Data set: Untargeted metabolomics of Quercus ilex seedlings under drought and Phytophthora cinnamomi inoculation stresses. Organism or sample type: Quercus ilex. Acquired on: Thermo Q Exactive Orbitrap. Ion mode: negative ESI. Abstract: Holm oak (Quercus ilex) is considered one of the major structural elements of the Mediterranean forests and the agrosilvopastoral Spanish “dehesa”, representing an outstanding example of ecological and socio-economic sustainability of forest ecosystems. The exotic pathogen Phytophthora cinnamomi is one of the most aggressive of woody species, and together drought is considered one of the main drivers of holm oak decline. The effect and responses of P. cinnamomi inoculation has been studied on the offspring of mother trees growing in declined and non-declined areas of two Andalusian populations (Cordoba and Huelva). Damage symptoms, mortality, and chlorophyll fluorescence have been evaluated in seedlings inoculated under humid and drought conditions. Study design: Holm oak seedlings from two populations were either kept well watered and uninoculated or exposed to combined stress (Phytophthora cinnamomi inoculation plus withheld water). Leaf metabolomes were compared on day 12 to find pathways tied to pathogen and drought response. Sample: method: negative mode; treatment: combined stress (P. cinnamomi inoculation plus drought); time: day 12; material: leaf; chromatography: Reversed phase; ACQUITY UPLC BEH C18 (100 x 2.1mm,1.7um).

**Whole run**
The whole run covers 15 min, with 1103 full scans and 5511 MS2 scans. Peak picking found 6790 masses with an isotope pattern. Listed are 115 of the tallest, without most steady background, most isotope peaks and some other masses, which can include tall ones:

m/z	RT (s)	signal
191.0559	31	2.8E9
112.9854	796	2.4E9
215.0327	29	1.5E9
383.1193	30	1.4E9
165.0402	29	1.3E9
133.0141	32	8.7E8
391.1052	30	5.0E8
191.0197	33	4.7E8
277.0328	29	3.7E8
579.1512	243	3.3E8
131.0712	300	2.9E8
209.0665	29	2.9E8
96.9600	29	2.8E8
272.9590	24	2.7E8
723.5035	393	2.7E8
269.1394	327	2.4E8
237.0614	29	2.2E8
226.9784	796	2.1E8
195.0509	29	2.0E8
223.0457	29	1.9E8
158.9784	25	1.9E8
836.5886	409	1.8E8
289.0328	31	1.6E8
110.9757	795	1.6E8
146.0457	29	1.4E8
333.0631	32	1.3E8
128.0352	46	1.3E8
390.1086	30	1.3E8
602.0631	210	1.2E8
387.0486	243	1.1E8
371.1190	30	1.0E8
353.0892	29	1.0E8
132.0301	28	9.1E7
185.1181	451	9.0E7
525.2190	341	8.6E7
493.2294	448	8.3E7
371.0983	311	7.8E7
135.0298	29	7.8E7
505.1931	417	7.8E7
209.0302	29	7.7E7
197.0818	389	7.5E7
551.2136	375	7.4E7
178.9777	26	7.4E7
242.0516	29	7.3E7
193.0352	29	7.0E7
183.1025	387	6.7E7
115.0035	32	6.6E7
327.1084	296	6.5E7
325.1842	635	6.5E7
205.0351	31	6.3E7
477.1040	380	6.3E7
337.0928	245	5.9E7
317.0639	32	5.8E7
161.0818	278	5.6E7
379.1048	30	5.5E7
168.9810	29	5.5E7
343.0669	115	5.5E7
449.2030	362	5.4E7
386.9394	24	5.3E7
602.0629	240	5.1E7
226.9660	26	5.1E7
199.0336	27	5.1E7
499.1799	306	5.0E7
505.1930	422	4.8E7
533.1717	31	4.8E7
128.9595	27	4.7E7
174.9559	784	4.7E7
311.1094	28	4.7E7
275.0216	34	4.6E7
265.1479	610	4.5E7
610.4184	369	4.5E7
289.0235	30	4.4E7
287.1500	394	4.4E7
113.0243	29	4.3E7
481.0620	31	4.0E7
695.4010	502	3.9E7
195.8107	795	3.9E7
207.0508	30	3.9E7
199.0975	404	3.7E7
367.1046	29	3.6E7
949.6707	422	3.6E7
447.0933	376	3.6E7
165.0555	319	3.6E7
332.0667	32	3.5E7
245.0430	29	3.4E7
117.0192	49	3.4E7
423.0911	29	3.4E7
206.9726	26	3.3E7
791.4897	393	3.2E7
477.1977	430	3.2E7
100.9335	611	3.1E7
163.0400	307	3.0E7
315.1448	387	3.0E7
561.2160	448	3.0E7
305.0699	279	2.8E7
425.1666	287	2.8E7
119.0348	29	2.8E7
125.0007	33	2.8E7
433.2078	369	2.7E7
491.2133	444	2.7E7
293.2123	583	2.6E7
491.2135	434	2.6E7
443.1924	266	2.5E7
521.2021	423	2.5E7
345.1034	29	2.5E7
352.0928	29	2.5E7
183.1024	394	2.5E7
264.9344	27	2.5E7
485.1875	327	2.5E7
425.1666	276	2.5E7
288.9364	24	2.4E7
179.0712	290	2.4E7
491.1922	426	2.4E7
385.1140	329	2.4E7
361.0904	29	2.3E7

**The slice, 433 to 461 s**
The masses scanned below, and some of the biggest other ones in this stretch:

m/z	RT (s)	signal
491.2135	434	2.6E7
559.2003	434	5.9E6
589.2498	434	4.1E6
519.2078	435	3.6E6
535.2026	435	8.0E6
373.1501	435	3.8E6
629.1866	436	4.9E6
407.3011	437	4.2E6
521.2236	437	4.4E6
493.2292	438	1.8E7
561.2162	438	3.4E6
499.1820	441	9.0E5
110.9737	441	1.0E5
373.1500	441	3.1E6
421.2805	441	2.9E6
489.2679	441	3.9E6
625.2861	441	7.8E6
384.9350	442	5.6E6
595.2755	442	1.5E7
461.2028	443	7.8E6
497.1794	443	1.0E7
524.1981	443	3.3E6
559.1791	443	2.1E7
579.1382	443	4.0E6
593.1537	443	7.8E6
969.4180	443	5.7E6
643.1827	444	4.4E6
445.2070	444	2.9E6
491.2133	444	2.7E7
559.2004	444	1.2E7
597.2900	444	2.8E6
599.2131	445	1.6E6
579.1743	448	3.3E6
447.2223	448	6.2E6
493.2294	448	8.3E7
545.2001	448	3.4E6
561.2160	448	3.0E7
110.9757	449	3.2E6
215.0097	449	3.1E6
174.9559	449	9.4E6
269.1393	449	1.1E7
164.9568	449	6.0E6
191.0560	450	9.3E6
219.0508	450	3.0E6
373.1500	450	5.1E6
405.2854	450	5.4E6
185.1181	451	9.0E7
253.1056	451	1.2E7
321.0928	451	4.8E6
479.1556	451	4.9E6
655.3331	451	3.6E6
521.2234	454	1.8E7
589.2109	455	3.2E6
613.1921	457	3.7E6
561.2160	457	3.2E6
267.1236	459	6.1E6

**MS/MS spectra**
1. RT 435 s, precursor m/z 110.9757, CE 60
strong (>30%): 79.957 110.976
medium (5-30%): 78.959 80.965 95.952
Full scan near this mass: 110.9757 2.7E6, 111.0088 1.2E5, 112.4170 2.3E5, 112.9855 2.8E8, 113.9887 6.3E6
Likely Methyl bisulfate, COS(=O)(=O)O (CH4O4S, [M-H]-). Confidence 0.81. Class: Organic sulfuric acids and derivatives.
Peak formulas, by exact mass:
- 80.965: HO3S- loss of CH2O
- 110.976: precursor
Candidates for CH4O4S [M-H]-, with the chance of each:
- Methyl bisulfate, COS(=O)(=O)O: 0.81
- not listed: 0.19

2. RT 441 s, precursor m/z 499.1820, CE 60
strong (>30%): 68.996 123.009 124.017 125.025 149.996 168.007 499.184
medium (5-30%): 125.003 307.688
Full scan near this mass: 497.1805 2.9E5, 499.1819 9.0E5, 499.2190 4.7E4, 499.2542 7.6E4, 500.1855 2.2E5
Likely formula C23H32O12 ([M-H]-, ion C23H31O12-). Confidence 0.96.
Peak formulas, by exact mass:
- 124.017: C6H4O3-•
- 125.025: C6H5O3-
- 168.007: C7H4O5-•
- 499.184: precursor

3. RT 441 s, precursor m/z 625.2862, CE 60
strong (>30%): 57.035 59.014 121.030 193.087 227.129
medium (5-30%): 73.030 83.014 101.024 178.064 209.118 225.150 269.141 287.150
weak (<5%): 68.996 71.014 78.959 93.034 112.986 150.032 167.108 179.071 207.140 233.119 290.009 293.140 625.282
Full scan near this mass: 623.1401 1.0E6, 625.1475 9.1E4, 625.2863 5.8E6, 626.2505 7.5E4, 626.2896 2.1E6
Tentative composition C31H45O13-. Confidence 0.81.
Peak formulas, by exact mass:
- 57.035: C3H5O-
- 59.014: C2H3O2-
- 73.030: C3H5O2-
- 83.014: C4H3O2-
- 93.034: C6H5O-
- 101.024: C4H5O3-
- 121.030: C7H5O2-
- 178.064: C10H10O3-•
- 179.071: C10H11O3-
- 193.087: C11H13O3-
- 207.140: C13H19O2-
- 209.118: C12H17O3-
- 225.150: C13H21O3-
- 227.129: C12H19O4-
- 287.150: C14H23O6-
- 625.282: precursor

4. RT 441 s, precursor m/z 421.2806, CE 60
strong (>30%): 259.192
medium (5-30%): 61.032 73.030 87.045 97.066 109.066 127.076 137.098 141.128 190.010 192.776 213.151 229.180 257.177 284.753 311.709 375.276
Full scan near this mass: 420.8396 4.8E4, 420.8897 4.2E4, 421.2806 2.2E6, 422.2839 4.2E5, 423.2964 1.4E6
The ion is C21H41O8-. Confidence 0.99. Class: Prenol lipids.
Peak formulas, by exact mass:
- 73.030: C3H5O2-
- 87.045: C4H7O2-
- 97.066: C6H9O-
- 109.066: C7H9O-
- 127.076: C7H11O2-
- 141.128: C9H17O-
- 229.180: C13H25O3- loss of C8H16O5
- 257.177: C14H25O4- loss of C7H16O4
- 259.192: C14H27O4- loss of C7H14O4
- 375.276: C20H39O6- loss of CH2O2

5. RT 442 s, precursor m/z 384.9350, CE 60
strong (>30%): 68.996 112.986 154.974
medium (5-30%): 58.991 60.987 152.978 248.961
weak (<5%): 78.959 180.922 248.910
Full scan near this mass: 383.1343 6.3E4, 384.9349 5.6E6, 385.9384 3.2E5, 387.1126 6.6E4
Reads as inorganic or metal-containing ion. Confidence 0.80.

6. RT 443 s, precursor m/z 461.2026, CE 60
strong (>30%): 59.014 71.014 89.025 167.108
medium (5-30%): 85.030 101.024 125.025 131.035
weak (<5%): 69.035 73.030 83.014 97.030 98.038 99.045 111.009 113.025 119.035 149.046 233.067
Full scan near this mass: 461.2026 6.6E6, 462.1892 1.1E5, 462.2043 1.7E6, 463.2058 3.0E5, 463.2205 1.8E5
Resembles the [M-H]- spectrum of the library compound (CC(CCc1ccc(O)cc1)OC1OC(COC2OCC(O)(CO)C2O)C(O)C(O)C1O, m/z 459.1872); the precursor differs by +H2. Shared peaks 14, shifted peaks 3. So [M-H]- of C21H34O11. The formula is firmer than the structure.
Peak formulas, by exact mass:
- 59.014: C2H3O2-
- 69.035: C4H5O-
- 71.014: C3H3O2-
- 73.030: C3H5O2-
- 83.014: C4H3O2-
- 85.030: C4H5O2-
- 89.025: C3H5O3-
- 97.030: C5H5O2-
- 99.045: C5H7O2-
- 101.024: C4H5O3-
- 111.009: C5H3O3-
- 113.025: C5H5O3-
- 119.035: C4H7O4-
- 125.025: C6H5O3-
- 131.035: C5H7O4-
- 167.108: C10H15O2-

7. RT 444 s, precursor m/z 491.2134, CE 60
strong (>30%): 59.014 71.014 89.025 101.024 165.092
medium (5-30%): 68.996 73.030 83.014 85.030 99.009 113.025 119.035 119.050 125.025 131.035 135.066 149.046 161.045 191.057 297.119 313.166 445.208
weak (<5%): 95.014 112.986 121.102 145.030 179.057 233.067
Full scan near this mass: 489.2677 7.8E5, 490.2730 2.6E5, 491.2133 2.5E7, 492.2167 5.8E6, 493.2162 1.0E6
The ion is C22H35O12-. Confidence 0.99.
Peak formulas, by exact mass:
- 59.014: C2H3O2-
- 71.014: C3H3O2-
- 73.030: C3H5O2-
- 83.014: C4H3O2-
- 85.030: C4H5O2-
- 89.025: C3H5O3-
- 95.014: C5H3O2-
- 99.009: C4H3O3-
- 101.024: C4H5O3-
- 113.025: C5H5O3-
- 119.035: C4H7O4-
- 119.050: C8H7O-
- 121.102: C9H13-
- 125.025: C6H5O3-
- 131.035: C5H7O4-
- 135.066: C5H11O4-
- 145.030: C9H5O2-
- 149.046: C5H9O5-
- 161.045: C6H9O5-
- 165.092: C10H13O2-
- 179.057: C6H11O6-
- 191.057: C7H11O6-
- 233.067: C9H13O7-
- 297.119: C11H21O9- loss of C11H14O3
- 313.166: C16H25O6- loss of C6H10O6
- 445.208: C21H33O10- loss of CH2O2

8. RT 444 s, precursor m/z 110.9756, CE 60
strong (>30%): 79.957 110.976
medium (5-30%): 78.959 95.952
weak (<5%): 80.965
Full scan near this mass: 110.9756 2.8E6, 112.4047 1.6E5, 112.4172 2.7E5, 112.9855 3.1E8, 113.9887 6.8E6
Likely Methyl bisulfate, COS(=O)(=O)O (CH4O4S, [M-H]-). Confidence 0.81. Class: Organic sulfuric acids and derivatives.
Peak formulas, by exact mass:
- 80.965: HO3S- loss of CH2O
- 110.976: precursor
Candidates for CH4O4S [M-H]-, with the chance of each:
- Methyl bisulfate, COS(=O)(=O)O: 0.81
- not listed: 0.19

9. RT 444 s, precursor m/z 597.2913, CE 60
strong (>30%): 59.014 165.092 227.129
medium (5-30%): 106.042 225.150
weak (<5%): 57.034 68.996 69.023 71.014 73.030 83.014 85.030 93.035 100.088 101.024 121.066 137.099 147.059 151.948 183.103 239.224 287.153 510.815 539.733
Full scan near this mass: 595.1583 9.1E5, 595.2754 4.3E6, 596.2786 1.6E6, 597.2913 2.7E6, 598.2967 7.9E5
Ion C30H45O12-; neutral C30H46O12, RDBE 8; structure open.
Peak formulas, by exact mass:
- 59.014: C2H3O2-
- 85.030: C4H5O2-
- 106.042: C7H6O-•
- 165.092: C10H13O2-
- 183.103: C10H15O3-
- 225.150: C13H21O3-
- 227.129: C12H19O4-

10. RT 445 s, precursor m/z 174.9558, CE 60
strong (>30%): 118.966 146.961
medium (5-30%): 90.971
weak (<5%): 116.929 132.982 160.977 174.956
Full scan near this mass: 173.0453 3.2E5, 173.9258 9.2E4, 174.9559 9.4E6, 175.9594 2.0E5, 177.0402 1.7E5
Probably not a sample metabolite as such: calcium adduct ion, CaC3H3O6-. Confidence 0.89.

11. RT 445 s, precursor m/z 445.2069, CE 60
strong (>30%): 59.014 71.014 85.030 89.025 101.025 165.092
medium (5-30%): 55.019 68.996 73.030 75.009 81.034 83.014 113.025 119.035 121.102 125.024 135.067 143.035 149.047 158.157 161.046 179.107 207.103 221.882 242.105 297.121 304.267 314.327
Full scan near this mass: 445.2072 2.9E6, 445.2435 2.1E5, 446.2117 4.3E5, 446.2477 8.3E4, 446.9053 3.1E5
Elutes with scan 7, and the two masses fit one molecule, C21H34O10, as [M+HCOO]- there and [M-H]- here. That would make the ion C21H33O10-.
Peak formulas, by exact mass:
- 55.019: C3H3O-
- 59.014: C2H3O2-
- 71.014: C3H3O2-
- 73.030: C3H5O2-
- 75.009: C2H3O3-
- 81.034: C5H5O-
- 83.014: C4H3O2-
- 85.030: C4H5O2-
- 89.025: C3H5O3-
- 101.025: C4H5O3-
- 113.025: C5H5O3-
- 119.035: C4H7O4-
- 121.102: C9H13-
- 125.024: C6H5O3-
- 135.067: C5H11O4-
- 143.035: C6H7O4-
- 149.047: C5H9O5-
- 161.046: C6H9O5-
- 165.092: C10H13O2-
- 179.107: C11H15O2-
- 207.103: C12H15O3-

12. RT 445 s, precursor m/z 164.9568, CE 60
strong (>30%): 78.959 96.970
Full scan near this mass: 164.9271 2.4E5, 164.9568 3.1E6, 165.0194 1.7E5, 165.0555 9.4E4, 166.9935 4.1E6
Tentatively dihydroxymethyl dihydrogen phosphate, O=P(O)(O)OC(O)O (CH5O6P, [M+Na-2H]-). Another ion of the same compound would help confirm this. Confidence 0.51.
Peak formulas, by exact mass:
- 78.959: O3P- loss of CH3NaO3
- 96.970: H2O4P- loss of CHNaO2

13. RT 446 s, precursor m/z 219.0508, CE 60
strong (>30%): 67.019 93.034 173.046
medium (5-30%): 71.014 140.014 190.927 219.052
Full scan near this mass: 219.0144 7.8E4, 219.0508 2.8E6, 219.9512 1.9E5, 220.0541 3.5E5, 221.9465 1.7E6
The ion is C8H11O7-. Confidence 1.00.
Peak formulas, by exact mass:
- 67.019: C4H3O- loss of C4H8O6
- 71.014: C3H3O2- loss of C5H8O5
- 93.034: C6H5O- loss of C2H6O6
- 173.046: C7H9O5- loss of CH2O2
- 219.052: precursor

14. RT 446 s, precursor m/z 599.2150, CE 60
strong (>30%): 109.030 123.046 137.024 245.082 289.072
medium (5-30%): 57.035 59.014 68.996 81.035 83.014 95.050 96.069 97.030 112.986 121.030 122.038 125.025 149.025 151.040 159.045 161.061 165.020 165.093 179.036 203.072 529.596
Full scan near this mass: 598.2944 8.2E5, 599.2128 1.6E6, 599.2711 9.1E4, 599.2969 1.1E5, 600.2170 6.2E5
By mass alone: 151.040 C8H7O3-, 125.025 C6H5O3-, 123.046 C7H7O2-, 109.030 C6H5O2-, 97.030 C5H5O2-, 95.050 C6H7O-, 83.014 C4H3O2-, 81.035 C5H5O-, 59.014 C2H3O2-, 57.035 C3H5O-.

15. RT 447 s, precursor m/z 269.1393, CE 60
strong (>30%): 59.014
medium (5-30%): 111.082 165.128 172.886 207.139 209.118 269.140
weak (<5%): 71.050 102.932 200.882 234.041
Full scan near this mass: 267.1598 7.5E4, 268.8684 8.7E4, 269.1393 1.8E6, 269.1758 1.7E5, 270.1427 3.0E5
The ion is C14H21O5-. Confidence 1.00.
Peak formulas, by exact mass:
- 59.014: C2H3O2-
- 111.082: C7H11O- loss of C7H10O4
- 165.128: C11H17O- loss of C3H4O4
- 207.139: C13H19O2- loss of CH2O3
- 209.118: C12H17O3- loss of C2H4O2
- 269.140: precursor

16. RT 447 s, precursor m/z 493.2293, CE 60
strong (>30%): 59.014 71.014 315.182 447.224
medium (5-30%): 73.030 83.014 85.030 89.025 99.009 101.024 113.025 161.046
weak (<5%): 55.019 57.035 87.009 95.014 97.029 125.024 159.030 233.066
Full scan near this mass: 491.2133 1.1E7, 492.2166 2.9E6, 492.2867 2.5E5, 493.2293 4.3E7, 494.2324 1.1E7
The ion is C22H37O12-. Confidence 1.00. Class: Prenol lipids.
Peak formulas, by exact mass:
- 59.014: C2H3O2-
- 71.014: C3H3O2-
- 73.030: C3H5O2-
- 83.014: C4H3O2-
- 85.030: C4H5O2-
- 89.025: C3H5O3-
- 99.009: C4H3O3-
- 101.024: C4H5O3-
- 113.025: C5H5O3-
- 161.046: C6H9O5-
- 315.182: C16H27O6- loss of C6H10O6
- 447.224: C21H35O10- loss of CH2O2

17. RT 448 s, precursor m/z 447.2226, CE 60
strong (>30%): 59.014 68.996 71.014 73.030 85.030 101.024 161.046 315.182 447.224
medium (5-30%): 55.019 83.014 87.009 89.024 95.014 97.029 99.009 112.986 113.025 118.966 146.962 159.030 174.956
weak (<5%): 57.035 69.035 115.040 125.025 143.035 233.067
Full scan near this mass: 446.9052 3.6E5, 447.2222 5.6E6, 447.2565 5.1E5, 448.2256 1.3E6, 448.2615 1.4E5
Elutes with scan 16, and the two masses fit one molecule, C21H36O10, as [M+HCOO]- there and [M-H]- here. The ion is then C21H35O10-.
Peak formulas, by exact mass:
- 55.019: C3H3O-
- 57.035: C3H5O-
- 59.014: C2H3O2-
- 71.014: C3H3O2-
- 73.030: C3H5O2-
- 83.014: C4H3O2-
- 85.030: C4H5O2-
- 87.009: C3H3O3-
- 89.024: C3H5O3-
- 95.014: C5H3O2-
- 97.029: C5H5O2-
- 99.009: C4H3O3-
- 101.024: C4H5O3-
- 113.025: C5H5O3-
- 125.025: C6H5O3-
- 159.030: C6H7O5-
- 161.046: C6H9O5-
- 315.182: C16H27O6- loss of C5H8O4
- 447.224: precursor

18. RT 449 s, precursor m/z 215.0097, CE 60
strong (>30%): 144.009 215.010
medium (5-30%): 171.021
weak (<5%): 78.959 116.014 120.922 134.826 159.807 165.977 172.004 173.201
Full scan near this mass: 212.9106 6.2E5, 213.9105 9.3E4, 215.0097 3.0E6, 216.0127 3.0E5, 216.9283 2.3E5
Likely formula C10H4N2O4 ([M-H]-, ion C10H3N2O4-). Confidence 0.99.
Candidates for C10H4N2O4 [M-H]-, with the chance of each:
- pyrrolo[3,4-f]isoindole-1,3,5,7-tetrone, O=c1[nH]c(=O)c2cc3c(=O)[nH]c(=O)c3cc12: 0.49
- pyrrolo[3,4-e]isoindole-1,3,6,8-tetrone, O=c1[nH]c(=O)c2c1ccc1c(=O)[nH]c(=O)c12: 0.11
- 3,5-diiminofuro[3,4-f][2]benzofuran-1,7-dione, N=c1oc(=O)c2cc3c(=O)oc(=N)c3cc12: 0.04
- not listed: 0.36

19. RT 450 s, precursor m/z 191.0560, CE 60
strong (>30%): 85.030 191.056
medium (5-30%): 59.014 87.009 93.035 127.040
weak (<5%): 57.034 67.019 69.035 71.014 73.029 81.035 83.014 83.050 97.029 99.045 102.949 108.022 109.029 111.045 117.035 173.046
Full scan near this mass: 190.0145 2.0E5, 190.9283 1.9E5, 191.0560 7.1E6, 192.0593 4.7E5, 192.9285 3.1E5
Putatively Quinic acid (C7H12O6, [M-H]-): O=C(O)C1(O)CC(O)C(O)C(O)C1. Class: Organic oxygen compounds > Organooxygen compounds.
Peak formulas, by exact mass:
- 57.034: C3H5O- loss of C4H6O5
- 59.014: C2H3O2- acetate or sugar cross-ring ion
- 67.019: C4H3O- loss of C3H8O5
- 69.035: C4H5O- loss of C3H6O5
- 71.014: C3H3O2- loss of C4H8O4
- 73.029: C3H5O2- loss of C4H6O4
- 81.035: C5H5O- loss of C2H6O5
- 83.050: C5H7O- loss of C2H4O5
- 85.030: C4H5O2- loss of C3H6O4
- 87.009: C3H3O3- loss of C4H8O3
- 93.035: C6H5O-
- 97.029: C5H5O2- loss of C2H6O4
- 99.045: C5H7O2- loss of C2H4O4
- 109.029: C6H5O2-
- 111.045: C6H7O2- loss of CH4O4
- 127.040: C6H7O3- loss of CH2O2 + H2O
- 173.046: C7H9O5- loss of H2O
- 191.056: precursor

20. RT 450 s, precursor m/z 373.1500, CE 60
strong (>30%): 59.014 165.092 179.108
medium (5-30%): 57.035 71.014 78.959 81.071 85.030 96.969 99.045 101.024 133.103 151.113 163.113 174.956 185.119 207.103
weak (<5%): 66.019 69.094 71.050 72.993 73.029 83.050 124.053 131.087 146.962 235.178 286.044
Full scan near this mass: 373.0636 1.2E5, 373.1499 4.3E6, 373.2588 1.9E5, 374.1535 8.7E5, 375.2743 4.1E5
The ion is C17H25O9-. Confidence 0.97.
Peak formulas, by exact mass:
- 57.035: C3H5O-
- 59.014: C2H3O2-
- 71.014: C3H3O2-
- 73.029: C3H5O2-
- 81.071: C6H9-
- 83.050: C5H7O-
- 85.030: C4H5O2-
- 99.045: C5H7O2-
- 101.024: C4H5O3-
- 131.087: C10H11-
- 133.103: C10H13-
- 151.113: C10H15O-
- 163.113: C11H15O-
- 165.092: C10H13O2-
- 179.108: C11H15O2- loss of C6H10O7
- 185.119: C10H17O3- loss of C7H8O6
- 207.103: C12H15O3- loss of C5H10O6

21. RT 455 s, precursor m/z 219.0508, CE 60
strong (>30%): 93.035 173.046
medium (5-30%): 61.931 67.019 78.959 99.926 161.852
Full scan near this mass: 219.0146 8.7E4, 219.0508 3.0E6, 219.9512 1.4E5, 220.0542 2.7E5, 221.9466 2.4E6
The ion is C8H11O7-. Confidence 0.99. Class: Organooxygen compounds.
Peak formulas, by exact mass:
- 67.019: C4H3O- loss of C4H8O6
- 93.035: C6H5O- loss of C2H6O6
- 173.046: C7H9O5- loss of CH2O2

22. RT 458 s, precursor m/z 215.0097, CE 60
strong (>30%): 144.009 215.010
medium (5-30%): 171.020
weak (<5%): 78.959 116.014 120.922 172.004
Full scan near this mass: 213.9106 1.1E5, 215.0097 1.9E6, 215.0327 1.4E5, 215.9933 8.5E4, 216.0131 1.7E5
Likely formula C10H4N2O4 ([M-H]-, ion C10H3N2O4-). Confidence 0.99.
Candidates for C10H4N2O4 [M-H]-, with the chance of each:
- pyrrolo[3,4-f]isoindole-1,3,5,7-tetrone, O=c1[nH]c(=O)c2cc3c(=O)[nH]c(=O)c3cc12: 0.49
- pyrrolo[3,4-e]isoindole-1,3,6,8-tetrone, O=c1[nH]c(=O)c2c1ccc1c(=O)[nH]c(=O)c12: 0.11
- 3,5-diiminofuro[3,4-f][2]benzofuran-1,7-dione, N=c1oc(=O)c2cc3c(=O)oc(=N)c3cc12: 0.04
- not listed: 0.36

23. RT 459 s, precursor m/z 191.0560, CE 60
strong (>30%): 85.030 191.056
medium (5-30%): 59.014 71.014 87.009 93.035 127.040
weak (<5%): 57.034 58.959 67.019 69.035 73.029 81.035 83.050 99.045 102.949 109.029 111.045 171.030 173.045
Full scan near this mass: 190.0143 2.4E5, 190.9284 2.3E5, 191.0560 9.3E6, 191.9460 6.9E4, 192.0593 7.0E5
[M-H]-, C7H12O6, O=C(O)C1(O)CC(O)C(O)C(O)C1, Quinic acid [level 2]. Class: Organic oxygen compounds > Organooxygen compounds.
Peak formulas, by exact mass:
- 57.034: C3H5O- loss of C4H6O5
- 59.014: C2H3O2- acetate or sugar cross-ring ion
- 67.019: C4H3O- loss of C3H8O5
- 69.035: C4H5O- loss of C3H6O5
- 71.014: C3H3O2- loss of C4H8O4
- 73.029: C3H5O2- loss of C4H6O4
- 81.035: C5H5O- loss of C2H6O5
- 83.050: C5H7O- loss of C2H4O5
- 85.030: C4H5O2- loss of C3H6O4
- 87.009: C3H3O3- loss of C4H8O3
- 93.035: C6H5O-
- 99.045: C5H7O2- loss of C2H4O4
- 109.029: C6H5O2-
- 111.045: C6H7O2- loss of CH4O4
- 127.040: C6H7O3- loss of CH2O2 + H2O
- 173.045: C7H9O5- loss of H2O
- 191.056: precursor

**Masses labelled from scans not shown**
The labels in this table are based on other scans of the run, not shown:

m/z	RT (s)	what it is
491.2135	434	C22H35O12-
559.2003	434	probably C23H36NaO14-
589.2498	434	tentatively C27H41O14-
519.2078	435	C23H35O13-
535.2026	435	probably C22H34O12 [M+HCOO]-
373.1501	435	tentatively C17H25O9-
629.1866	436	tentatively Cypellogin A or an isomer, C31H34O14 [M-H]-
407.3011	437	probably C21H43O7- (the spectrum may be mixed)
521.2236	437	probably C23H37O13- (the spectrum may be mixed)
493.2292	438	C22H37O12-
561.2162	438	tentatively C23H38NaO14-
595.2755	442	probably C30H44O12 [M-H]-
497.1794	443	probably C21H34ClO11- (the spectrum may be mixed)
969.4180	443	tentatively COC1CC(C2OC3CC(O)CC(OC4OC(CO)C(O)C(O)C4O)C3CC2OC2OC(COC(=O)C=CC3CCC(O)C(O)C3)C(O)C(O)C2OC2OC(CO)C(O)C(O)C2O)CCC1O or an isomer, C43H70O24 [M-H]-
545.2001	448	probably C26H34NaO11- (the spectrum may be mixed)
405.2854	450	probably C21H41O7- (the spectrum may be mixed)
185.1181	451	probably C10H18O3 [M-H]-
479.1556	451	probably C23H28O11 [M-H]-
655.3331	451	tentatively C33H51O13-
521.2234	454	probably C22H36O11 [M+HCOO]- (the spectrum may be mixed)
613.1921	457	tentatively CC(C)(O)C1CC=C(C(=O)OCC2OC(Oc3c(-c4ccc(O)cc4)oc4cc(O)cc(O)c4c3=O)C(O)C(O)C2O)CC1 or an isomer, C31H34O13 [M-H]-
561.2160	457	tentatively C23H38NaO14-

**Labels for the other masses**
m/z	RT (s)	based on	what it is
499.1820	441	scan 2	probably C23H32O12 [M-H]-
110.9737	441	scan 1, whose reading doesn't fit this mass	unknown
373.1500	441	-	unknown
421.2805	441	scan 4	C21H41O8-
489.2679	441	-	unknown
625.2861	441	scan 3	tentatively C31H45O13-
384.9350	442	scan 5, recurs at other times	probably an inorganic or metal-containing ion (perhaps background, or a peak's tail)
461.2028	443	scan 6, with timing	probably [M-H]- of the molecule that gives 497.1794 (C21H34O11)
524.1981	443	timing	probably [M+NO3]- of the molecule that gives 497.1794 (C21H34O11)
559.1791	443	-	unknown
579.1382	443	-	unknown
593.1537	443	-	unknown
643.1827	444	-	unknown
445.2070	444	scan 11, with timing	probably [M-H]- of the molecule that gives 491.2133 (C21H34O10)
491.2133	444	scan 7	C22H35O12-, which with 445.2070 and 559.2004 fits [M+HCOO]- of C21H34O10
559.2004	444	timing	probably [M+HCOO+HCOONa]- of the molecule that gives 491.2133 (C21H34O10)
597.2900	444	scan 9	C30H45O12-
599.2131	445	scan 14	unknown
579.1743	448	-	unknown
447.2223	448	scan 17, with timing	probably [M-H]- of the molecule that gives 493.2294 (C21H36O10)
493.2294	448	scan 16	C22H37O12-, which with 447.2223 and 561.2160 fits [M+HCOO]- of C21H36O10
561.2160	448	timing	probably [M+HCOO+HCOONa]- of the molecule that gives 493.2294 (C21H36O10)
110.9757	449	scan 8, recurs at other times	likely Methyl bisulfate, CH4O4S [M-H]- (perhaps background, or a peak's tail)
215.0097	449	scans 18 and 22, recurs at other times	probably C10H4N2O4 [M-H]- (perhaps background, or a peak's tail)
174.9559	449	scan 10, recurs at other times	probably a calcium adduct ion (perhaps background, or a peak's tail)
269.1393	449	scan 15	C14H21O5-
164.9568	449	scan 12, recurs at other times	tentatively dihydroxymethyl dihydrogen phosphate, CH5O6P [M+Na-2H]- (perhaps background, or a peak's tail)
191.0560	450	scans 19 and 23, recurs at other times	putatively Quinic acid, C7H12O6 [M-H]- (perhaps background, or a peak's tail)
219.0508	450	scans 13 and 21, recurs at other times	C8H11O7- (perhaps background, or a peak's tail)
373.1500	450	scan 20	C17H25O9-
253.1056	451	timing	probably [M-H+HCOONa]- of the molecule that gives 185.1181 (C10H18O3)
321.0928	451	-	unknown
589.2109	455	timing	probably [M+HCOO+HCOONa]- of the molecule that gives 521.2234 (C22H36O11)
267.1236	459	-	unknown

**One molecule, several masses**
- At 443 s, 3 masses probably come from one molecule, C21H34O11: 497.1794 [M+Cl]-, 461.2028 [M-H]- and 524.1981 [M+NO3]-.
- At 444 s, 3 masses probably come from one molecule, C21H34O10: 491.2133 [M+HCOO]-, 445.2070 [M-H]- and 559.2004 [M+HCOO+HCOONa]-.
- At 448 s, 3 masses probably come from one molecule, C21H36O10: 493.2294 [M+HCOO]-, 447.2223 [M-H]- and 561.2160 [M+HCOO+HCOONa]-.
- At 451 s, 2 masses probably come from one molecule, C10H18O3: 185.1181 [M-H]- and 253.1056 [M-H+HCOONa]-.
- At 454 s, 2 masses probably come from one molecule, C22H36O11: 521.2234 [M+HCOO]- and 589.2109 [M+HCOO+HCOONa]-.